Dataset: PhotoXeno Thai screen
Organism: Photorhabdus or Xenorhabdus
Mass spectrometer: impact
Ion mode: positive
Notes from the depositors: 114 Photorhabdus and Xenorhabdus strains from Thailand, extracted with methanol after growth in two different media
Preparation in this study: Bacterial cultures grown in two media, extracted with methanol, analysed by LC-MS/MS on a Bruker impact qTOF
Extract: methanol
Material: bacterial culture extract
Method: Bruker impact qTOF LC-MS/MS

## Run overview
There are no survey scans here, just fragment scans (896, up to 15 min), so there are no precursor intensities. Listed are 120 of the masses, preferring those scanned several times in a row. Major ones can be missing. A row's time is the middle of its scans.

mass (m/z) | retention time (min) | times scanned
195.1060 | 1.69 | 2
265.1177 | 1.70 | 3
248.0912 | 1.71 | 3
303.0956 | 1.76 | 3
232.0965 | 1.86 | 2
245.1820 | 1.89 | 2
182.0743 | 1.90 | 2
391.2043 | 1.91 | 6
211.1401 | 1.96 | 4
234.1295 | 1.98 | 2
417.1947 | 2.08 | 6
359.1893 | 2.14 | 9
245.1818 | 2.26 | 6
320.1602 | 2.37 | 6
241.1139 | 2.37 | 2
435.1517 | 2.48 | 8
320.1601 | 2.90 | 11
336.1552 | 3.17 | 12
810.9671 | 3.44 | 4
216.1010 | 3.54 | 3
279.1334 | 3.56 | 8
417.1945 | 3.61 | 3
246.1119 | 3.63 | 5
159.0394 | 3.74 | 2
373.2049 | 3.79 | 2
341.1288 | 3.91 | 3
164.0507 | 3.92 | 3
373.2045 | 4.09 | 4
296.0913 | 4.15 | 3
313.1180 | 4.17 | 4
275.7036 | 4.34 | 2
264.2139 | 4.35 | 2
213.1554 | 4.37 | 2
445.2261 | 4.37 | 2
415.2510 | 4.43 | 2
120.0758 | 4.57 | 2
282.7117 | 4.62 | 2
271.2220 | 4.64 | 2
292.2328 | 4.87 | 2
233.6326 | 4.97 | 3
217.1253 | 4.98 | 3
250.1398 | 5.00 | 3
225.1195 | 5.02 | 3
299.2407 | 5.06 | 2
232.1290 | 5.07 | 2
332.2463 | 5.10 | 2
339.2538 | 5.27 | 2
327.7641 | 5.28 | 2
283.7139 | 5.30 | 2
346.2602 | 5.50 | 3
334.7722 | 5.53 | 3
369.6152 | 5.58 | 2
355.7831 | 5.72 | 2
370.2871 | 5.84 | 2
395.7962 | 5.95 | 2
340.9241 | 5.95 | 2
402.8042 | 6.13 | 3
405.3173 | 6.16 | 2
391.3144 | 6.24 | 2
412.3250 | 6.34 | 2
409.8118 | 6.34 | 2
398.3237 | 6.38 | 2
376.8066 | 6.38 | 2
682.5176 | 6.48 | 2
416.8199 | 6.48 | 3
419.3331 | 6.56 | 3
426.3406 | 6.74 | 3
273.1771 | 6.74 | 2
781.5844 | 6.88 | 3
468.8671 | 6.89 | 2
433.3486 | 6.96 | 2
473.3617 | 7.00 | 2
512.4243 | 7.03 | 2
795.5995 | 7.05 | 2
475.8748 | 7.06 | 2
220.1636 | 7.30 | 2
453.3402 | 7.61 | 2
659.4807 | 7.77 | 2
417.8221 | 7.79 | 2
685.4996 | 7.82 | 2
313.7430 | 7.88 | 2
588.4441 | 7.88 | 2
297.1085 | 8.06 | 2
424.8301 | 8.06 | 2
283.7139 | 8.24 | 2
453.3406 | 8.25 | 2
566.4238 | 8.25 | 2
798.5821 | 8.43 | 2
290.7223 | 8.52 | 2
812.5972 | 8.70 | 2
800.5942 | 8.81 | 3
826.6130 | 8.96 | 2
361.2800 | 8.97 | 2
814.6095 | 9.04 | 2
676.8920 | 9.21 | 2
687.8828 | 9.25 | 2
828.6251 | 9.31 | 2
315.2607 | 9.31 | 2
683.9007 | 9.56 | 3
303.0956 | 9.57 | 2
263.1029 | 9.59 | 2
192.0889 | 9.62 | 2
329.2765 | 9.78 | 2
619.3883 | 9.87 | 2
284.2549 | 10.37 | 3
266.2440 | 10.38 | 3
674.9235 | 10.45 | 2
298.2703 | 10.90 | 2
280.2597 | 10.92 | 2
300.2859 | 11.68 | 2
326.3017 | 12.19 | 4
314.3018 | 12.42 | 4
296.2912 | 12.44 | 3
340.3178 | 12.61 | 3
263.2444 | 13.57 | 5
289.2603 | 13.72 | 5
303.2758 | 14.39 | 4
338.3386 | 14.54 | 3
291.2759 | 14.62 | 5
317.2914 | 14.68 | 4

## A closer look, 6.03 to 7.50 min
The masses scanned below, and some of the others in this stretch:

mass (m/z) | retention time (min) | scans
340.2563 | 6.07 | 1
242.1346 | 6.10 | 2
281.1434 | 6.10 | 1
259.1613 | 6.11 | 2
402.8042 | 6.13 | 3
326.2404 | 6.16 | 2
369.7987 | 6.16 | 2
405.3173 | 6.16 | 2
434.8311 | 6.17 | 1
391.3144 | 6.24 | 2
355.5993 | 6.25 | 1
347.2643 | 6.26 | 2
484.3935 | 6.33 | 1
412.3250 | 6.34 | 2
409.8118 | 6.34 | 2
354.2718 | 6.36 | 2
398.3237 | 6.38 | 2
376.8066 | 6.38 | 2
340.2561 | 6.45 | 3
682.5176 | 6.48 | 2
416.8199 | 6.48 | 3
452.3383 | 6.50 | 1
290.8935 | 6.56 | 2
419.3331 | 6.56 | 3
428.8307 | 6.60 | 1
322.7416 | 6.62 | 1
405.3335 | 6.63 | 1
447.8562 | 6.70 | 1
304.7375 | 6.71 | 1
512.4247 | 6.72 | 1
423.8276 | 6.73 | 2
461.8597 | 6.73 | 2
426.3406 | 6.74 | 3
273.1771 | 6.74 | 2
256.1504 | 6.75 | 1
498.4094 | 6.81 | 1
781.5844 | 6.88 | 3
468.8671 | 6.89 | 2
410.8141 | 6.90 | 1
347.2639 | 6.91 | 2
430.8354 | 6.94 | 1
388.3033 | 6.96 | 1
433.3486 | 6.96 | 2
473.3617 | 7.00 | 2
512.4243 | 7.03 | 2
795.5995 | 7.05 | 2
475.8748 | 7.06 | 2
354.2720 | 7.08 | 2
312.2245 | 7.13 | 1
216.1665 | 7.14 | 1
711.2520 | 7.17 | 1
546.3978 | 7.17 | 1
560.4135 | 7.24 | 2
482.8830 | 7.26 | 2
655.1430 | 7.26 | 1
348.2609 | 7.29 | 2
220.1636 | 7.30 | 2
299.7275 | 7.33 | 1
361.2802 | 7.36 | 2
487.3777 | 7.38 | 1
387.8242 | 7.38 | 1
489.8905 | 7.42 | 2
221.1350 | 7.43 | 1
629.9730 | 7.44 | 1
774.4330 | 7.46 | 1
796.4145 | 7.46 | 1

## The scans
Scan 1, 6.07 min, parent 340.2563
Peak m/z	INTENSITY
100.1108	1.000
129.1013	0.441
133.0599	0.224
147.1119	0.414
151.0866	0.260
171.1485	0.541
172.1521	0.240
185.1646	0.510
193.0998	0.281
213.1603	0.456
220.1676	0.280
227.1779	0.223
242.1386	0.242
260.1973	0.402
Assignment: Small ions: 100.1108 C6H14N+. Candidate ion formulas, none certain: C18H34N3O3+ 0.23.

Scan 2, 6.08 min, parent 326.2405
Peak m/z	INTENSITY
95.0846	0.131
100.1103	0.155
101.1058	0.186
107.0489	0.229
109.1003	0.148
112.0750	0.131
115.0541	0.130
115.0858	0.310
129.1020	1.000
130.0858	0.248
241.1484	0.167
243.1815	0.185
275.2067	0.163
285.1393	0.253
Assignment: Small ions: 115.0858 C5H11N2O+, 101.1058 C5H13N2+, 100.1103 C6H14N+. Candidate ion formulas, none certain: C17H32N3O3+ 0.11.

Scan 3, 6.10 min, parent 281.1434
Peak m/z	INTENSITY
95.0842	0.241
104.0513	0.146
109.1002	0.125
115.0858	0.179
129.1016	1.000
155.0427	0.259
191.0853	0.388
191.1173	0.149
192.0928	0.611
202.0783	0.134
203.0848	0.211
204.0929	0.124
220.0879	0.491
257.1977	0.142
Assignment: Ion formula probably C12H22N2NaO4+. Another ion of the same compound would help confirm this.

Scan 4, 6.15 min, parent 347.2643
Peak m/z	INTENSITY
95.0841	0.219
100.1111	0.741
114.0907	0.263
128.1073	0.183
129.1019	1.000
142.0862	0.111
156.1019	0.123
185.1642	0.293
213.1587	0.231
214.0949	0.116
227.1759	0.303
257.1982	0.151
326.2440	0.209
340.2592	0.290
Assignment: Small ions: 100.1111 C6H14N+. Candidate ion formulas, none certain: C21H35N2O2+ 0.13.

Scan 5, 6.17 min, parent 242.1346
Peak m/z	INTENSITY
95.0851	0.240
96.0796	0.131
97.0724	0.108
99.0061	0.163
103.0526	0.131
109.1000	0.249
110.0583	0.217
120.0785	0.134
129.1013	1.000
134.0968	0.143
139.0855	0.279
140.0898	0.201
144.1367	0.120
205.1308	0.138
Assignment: Mass differences fit C6H10O4 to 96.0796.

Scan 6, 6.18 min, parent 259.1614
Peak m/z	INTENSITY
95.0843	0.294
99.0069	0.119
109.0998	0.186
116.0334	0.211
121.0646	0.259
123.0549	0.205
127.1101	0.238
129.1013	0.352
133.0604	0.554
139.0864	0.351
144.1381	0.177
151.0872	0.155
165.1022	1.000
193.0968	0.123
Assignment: Ion formula probably C12H23N2O4+. This scan alone may not settle the call. (p = 0.75).
Assigned peaks:
m/z 193.0968 C10H13N2O2+
m/z 165.1022 C9H13N2O+
m/z 144.1381 C8H18NO+ loss of C4H5NO3
m/z 139.0864 C7H11N2O+ loss of C5H12O3
m/z 133.0604 C4H9N2O3+ loss of C8H14O
m/z 129.1013 C6H13N2O+ loss of C6H10O3
m/z 127.1101 C8H15O+ loss of C4H8N2O3
m/z 123.0549 C6H7N2O+
m/z 121.0646 C8H9O+
m/z 116.0334 C4H6NO3+ loss of C8H17NO
m/z 109.0998 C8H13+ loss of C4H10N2O4
m/z 99.0069 C4H3O3+ loss of C8H20N2O
m/z 95.0843 C7H11+ loss of C5H12N2O4
Chance of each structure for C12H22N2O4 [M+H]+:
4-amino-2-(octanoylamino)-4-oxobutanoic acid, CCCCCCCC(=O)NC(CC(N)=O)C(=O)O (in silico) 11%
not listed 89%

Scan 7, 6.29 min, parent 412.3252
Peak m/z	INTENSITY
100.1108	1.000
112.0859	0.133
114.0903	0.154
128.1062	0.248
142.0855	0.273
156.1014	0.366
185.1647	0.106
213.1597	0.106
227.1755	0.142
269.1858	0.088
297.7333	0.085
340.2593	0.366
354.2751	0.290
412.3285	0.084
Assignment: Small ions: 100.1108 C6H14N+.

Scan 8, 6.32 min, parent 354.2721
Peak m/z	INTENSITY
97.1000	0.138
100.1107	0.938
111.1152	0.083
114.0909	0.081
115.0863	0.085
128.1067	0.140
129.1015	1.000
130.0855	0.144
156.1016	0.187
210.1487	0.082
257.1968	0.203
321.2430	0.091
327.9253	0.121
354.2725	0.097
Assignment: Small ions: 115.0863 C5H11N2O+, 111.1152 C8H15+, 100.1107 C6H14N+, 97.1000 C7H13+. Candidate ion formulas, none certain: C19H36N3O3+ 0.28.

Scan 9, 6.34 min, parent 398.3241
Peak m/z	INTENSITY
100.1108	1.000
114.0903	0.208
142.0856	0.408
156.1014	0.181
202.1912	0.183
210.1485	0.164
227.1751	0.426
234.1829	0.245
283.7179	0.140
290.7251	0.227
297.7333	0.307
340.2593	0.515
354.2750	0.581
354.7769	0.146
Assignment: Small ions: 100.1108 C6H14N+. Candidate ion formulas, none certain: C23H44NO4+ 0.47.

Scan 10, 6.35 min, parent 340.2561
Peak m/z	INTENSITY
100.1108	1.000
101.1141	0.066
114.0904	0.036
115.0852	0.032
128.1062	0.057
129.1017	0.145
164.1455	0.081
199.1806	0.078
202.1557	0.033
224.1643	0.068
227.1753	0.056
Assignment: Small ions: 100.1108 C6H14N+. Candidate ion formulas, none certain: C18H34N3O3+ 0.25.

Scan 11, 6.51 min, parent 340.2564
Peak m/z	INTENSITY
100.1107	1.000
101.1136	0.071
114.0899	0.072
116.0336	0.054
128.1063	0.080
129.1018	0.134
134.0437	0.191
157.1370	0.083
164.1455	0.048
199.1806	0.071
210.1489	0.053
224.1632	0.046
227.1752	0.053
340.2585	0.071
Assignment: Small ions: 100.1107 C6H14N+. Candidate ion formulas, none certain: C18H34N3O3+ 0.11.

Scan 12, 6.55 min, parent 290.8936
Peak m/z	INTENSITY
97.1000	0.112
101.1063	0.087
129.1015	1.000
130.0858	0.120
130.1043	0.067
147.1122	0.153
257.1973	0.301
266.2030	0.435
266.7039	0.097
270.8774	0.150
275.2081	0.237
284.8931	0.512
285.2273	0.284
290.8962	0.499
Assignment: Not annotated.

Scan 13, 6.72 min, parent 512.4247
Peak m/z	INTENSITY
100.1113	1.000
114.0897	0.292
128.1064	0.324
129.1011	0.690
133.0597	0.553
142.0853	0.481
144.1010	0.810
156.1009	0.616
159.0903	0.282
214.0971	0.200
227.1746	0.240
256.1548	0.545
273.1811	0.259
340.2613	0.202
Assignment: Small ions: 100.1113 C6H14N+.

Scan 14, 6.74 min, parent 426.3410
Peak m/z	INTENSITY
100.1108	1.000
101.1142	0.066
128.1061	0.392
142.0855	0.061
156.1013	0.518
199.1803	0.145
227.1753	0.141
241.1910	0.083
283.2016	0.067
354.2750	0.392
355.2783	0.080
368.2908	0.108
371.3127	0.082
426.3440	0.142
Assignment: Small ions: 100.1108 C6H14N+.

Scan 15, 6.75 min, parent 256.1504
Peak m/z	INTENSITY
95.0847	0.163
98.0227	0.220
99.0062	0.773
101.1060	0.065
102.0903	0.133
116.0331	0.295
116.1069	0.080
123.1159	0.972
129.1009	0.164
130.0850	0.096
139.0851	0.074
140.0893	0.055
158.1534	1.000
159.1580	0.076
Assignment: C13H22NO4+; most likely C13H21NO4 as [M+H]+. No structure assigned. (p = 0.90).
Assigned peaks:
m/z 158.1534 C9H20NO+ loss of C4H2O3
m/z 130.0850 C6H12NO2+ loss of C7H10O2
m/z 123.1159 C9H15+ loss of C4H7NO4
m/z 116.1069 C6H14NO+ loss of C7H8O3
m/z 116.0331 C4H6NO3+ loss of C9H16O
m/z 102.0903 C5H12NO+ loss of C8H10O3
m/z 99.0062 C4H3O3+ loss of C9H19NO
m/z 98.0227 C4H4NO2+ loss of C9H18O2
m/z 95.0847 C7H11+ loss of C6H11NO4

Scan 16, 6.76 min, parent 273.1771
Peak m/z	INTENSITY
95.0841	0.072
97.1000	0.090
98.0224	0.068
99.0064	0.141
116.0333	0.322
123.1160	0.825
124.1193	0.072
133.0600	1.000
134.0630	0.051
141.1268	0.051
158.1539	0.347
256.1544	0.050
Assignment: Elutes with scan 15, and together they fit one molecule, C13H21NO4, as [M+H]+ there and [M+NH4]+ here. So this ion is probably C13H25N2O4+.
Assigned peaks:
m/z 256.1544 C13H22NO4+ loss of NH3
m/z 158.1539 C9H20NO+ loss of C4H5NO3
m/z 141.1268 C9H17O+ loss of C4H8N2O3
m/z 133.0600 C4H9N2O3+ loss of C9H16O
m/z 123.1160 C9H15+ loss of C4H10N2O4
m/z 116.0333 C4H6NO3+ loss of C9H19NO
m/z 99.0064 C4H3O3+ loss of C9H22N2O
m/z 98.0224 C4H4NO2+ loss of C9H21NO2
m/z 97.1000 C7H13+ loss of C6H12N2O4
m/z 95.0841 C7H11+ loss of C6H14N2O4

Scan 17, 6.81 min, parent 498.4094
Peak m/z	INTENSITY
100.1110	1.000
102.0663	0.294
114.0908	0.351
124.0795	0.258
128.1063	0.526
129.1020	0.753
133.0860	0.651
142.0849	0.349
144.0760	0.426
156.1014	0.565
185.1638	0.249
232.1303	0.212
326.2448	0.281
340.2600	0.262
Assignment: Small ions: 100.1110 C6H14N+.

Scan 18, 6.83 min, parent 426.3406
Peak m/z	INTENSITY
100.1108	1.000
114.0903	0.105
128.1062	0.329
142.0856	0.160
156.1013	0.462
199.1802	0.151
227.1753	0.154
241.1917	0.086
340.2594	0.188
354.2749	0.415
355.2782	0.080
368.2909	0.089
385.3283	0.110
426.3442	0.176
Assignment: Small ions: 100.1108 C6H14N+.

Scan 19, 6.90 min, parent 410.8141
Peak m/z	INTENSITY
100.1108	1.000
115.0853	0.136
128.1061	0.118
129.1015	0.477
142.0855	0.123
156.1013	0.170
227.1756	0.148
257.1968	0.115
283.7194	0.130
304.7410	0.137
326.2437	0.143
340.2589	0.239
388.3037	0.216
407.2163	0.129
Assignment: Small ions: 115.0853 C5H11N2O+, 100.1108 C6H14N+.

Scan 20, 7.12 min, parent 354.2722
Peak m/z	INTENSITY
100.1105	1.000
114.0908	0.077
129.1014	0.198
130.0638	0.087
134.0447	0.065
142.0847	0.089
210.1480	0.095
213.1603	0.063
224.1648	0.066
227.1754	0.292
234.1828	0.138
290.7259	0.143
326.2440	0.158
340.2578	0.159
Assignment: Mass differences fit C2H4 to 326.2440. Small ions: 100.1105 C6H14N+. Candidate ion formulas, none certain: C19H36N3O3+ 0.30.

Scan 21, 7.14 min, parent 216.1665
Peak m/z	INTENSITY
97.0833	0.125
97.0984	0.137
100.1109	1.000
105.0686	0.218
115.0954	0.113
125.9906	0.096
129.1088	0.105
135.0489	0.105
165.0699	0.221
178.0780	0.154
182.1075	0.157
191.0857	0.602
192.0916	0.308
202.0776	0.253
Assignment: Unassigned.

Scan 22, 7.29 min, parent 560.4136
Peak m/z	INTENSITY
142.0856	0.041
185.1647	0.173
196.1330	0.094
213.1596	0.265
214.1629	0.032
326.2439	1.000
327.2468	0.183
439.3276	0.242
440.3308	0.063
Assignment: Tentatively CNC(C(=O)NC(C(=O)N(C)C(C(=O)N(C)C(C(=O)NCCc1ccccc1)C(C)C)C(C)C)C(C)C)C(C)C or a related isomer (C31H53N5O4, [M+H]+). (p = 0.55). Likely class: Carboxylic acids and derivatives.
Assigned peaks:
m/z 213.1596 C11H21N2O2+
m/z 196.1330 C11H18NO2+
m/z 185.1647 C10H21N2O+
m/z 142.0856 C7H12NO2+

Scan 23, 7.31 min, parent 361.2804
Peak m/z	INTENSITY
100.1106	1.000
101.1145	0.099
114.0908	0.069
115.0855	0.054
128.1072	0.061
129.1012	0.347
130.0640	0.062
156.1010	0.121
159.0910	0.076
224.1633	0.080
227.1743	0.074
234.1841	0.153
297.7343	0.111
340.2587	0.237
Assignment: Small ions: 115.0855 C5H11N2O+, 100.1106 C6H14N+. Candidate ion formulas, none certain: C22H37N2O2+ 0.13.

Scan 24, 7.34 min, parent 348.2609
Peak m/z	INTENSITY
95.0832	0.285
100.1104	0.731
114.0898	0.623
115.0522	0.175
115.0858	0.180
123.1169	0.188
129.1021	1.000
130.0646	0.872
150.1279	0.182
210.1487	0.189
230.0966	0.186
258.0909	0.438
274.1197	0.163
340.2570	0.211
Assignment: Small ions: 150.1279 C10H16N+, 123.1169 C9H15+, 115.0858 C5H11N2O+, 100.1104 C6H14N+. Candidate ion formulas, none certain: C20H34N3O2+ 0.23.

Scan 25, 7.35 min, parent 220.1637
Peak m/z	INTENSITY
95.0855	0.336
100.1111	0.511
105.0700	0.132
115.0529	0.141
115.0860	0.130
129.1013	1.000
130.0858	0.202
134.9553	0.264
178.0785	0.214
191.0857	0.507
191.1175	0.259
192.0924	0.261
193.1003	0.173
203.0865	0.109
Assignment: Mass differences fit C3H9NO2 to 129.1013. Small ions: 115.0860 C5H11N2O+, 100.1111 C6H14N+.

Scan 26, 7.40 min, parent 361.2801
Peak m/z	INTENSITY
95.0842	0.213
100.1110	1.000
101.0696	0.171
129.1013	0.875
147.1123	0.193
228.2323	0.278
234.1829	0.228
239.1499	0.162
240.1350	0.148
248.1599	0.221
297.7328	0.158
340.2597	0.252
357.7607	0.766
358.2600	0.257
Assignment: Small ions: 101.0696 C4H9N2O+, 100.1110 C6H14N+.

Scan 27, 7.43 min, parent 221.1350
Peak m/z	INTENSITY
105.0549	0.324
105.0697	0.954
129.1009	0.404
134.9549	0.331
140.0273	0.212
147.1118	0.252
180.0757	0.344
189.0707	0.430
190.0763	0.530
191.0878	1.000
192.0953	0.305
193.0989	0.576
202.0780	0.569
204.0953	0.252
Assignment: No confident match or formula.

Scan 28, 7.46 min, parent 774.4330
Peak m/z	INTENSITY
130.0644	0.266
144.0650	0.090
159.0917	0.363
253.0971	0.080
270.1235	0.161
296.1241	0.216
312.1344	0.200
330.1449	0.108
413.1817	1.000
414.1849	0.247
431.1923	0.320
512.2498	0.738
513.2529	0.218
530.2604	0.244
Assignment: C38H60N7O10+; most likely C38H59N7O10 as [M+H]+. No structure assigned. (p = 0.80).
Assigned peaks:
m/z 530.2604 C26H36N5O7+
m/z 159.0917 C10H11N2+
m/z 144.0650 C6H10NO3+
m/z 130.0644 C9H8N+

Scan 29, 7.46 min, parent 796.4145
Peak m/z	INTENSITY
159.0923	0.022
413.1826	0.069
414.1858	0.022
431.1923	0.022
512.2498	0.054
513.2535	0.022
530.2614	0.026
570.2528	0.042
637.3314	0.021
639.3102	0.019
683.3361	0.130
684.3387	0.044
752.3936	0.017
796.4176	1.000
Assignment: Appears at about the same time as scan 28, and the two masses fit one molecule, C38H59N7O10, as [M+H]+ there and [M+Na]+ here. The ion is then C38H59N7NaO10+.
Assigned peaks:
m/z 796.4176 precursor
m/z 159.0923 C10H11N2+

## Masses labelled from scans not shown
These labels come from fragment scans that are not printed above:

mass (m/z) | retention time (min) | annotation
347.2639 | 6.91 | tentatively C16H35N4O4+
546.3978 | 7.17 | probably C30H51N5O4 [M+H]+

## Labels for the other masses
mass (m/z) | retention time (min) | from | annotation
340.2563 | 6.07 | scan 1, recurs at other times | no label (perhaps background, or a peak's tail)
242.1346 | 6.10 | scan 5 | no label
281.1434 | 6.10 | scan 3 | tentatively C12H22N2NaO4+
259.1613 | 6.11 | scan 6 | tentatively C12H23N2O4+
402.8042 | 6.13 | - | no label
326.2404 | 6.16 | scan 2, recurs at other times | no label (perhaps background, or a peak's tail)
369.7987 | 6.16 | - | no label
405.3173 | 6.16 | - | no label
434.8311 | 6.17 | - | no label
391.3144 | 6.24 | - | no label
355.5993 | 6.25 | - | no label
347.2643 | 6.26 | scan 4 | no label
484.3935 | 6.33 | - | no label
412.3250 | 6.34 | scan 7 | no label
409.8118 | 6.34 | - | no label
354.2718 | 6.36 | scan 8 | no label
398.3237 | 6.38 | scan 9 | no label
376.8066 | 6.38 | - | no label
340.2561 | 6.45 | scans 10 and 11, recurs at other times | no label (perhaps background, or a peak's tail)
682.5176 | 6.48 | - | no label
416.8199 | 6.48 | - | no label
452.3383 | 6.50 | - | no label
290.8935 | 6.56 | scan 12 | no label
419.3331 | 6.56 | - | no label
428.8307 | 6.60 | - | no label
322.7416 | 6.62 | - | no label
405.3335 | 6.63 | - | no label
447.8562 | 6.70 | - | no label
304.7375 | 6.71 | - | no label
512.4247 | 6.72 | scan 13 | no label
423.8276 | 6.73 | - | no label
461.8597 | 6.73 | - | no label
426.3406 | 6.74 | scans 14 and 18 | no label
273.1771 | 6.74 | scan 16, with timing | probably [M+NH4]+ of the molecule that gives 256.1504 (C13H21NO4)
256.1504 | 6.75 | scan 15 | probably C13H21NO4 [M+H]+
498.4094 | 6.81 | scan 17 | no label
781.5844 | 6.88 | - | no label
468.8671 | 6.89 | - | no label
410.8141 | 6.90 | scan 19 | no label
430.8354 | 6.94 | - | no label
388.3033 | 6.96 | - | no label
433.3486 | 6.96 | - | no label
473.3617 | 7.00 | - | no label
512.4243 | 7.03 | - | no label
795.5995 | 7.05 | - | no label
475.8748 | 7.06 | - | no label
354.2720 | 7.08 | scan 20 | no label
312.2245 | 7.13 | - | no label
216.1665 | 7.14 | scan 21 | no label
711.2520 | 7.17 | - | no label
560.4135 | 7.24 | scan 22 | tentatively CNC(C(=O)NC(C(=O)N(C)C(C(=O)N(C)C(C(=O)NCCc1ccccc1)C(C)C)C(C)C)C(C)C)C(C)C or an isomer, C31H53N5O4 [M+H]+
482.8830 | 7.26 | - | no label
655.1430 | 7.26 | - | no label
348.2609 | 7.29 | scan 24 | no label
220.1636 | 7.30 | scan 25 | no label
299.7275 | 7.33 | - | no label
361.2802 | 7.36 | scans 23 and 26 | no label
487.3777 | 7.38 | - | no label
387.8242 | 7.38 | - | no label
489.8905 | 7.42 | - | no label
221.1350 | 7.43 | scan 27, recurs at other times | no label (perhaps background, or a peak's tail)
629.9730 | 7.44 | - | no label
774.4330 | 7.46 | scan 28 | probably C38H59N7O10 [M+H]+
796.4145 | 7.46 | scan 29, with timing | probably [M+Na]+ of the molecule that gives 774.4330 (C38H59N7O10)

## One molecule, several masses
- At 6.75 min, 2 masses probably come from one molecule, C13H21NO4: 256.1504 [M+H]+ and 273.1771 [M+NH4]+.
- At 7.46 min, 2 masses probably come from one molecule, C38H59N7O10: 774.4330 [M+H]+ and 796.4145 [M+Na]+.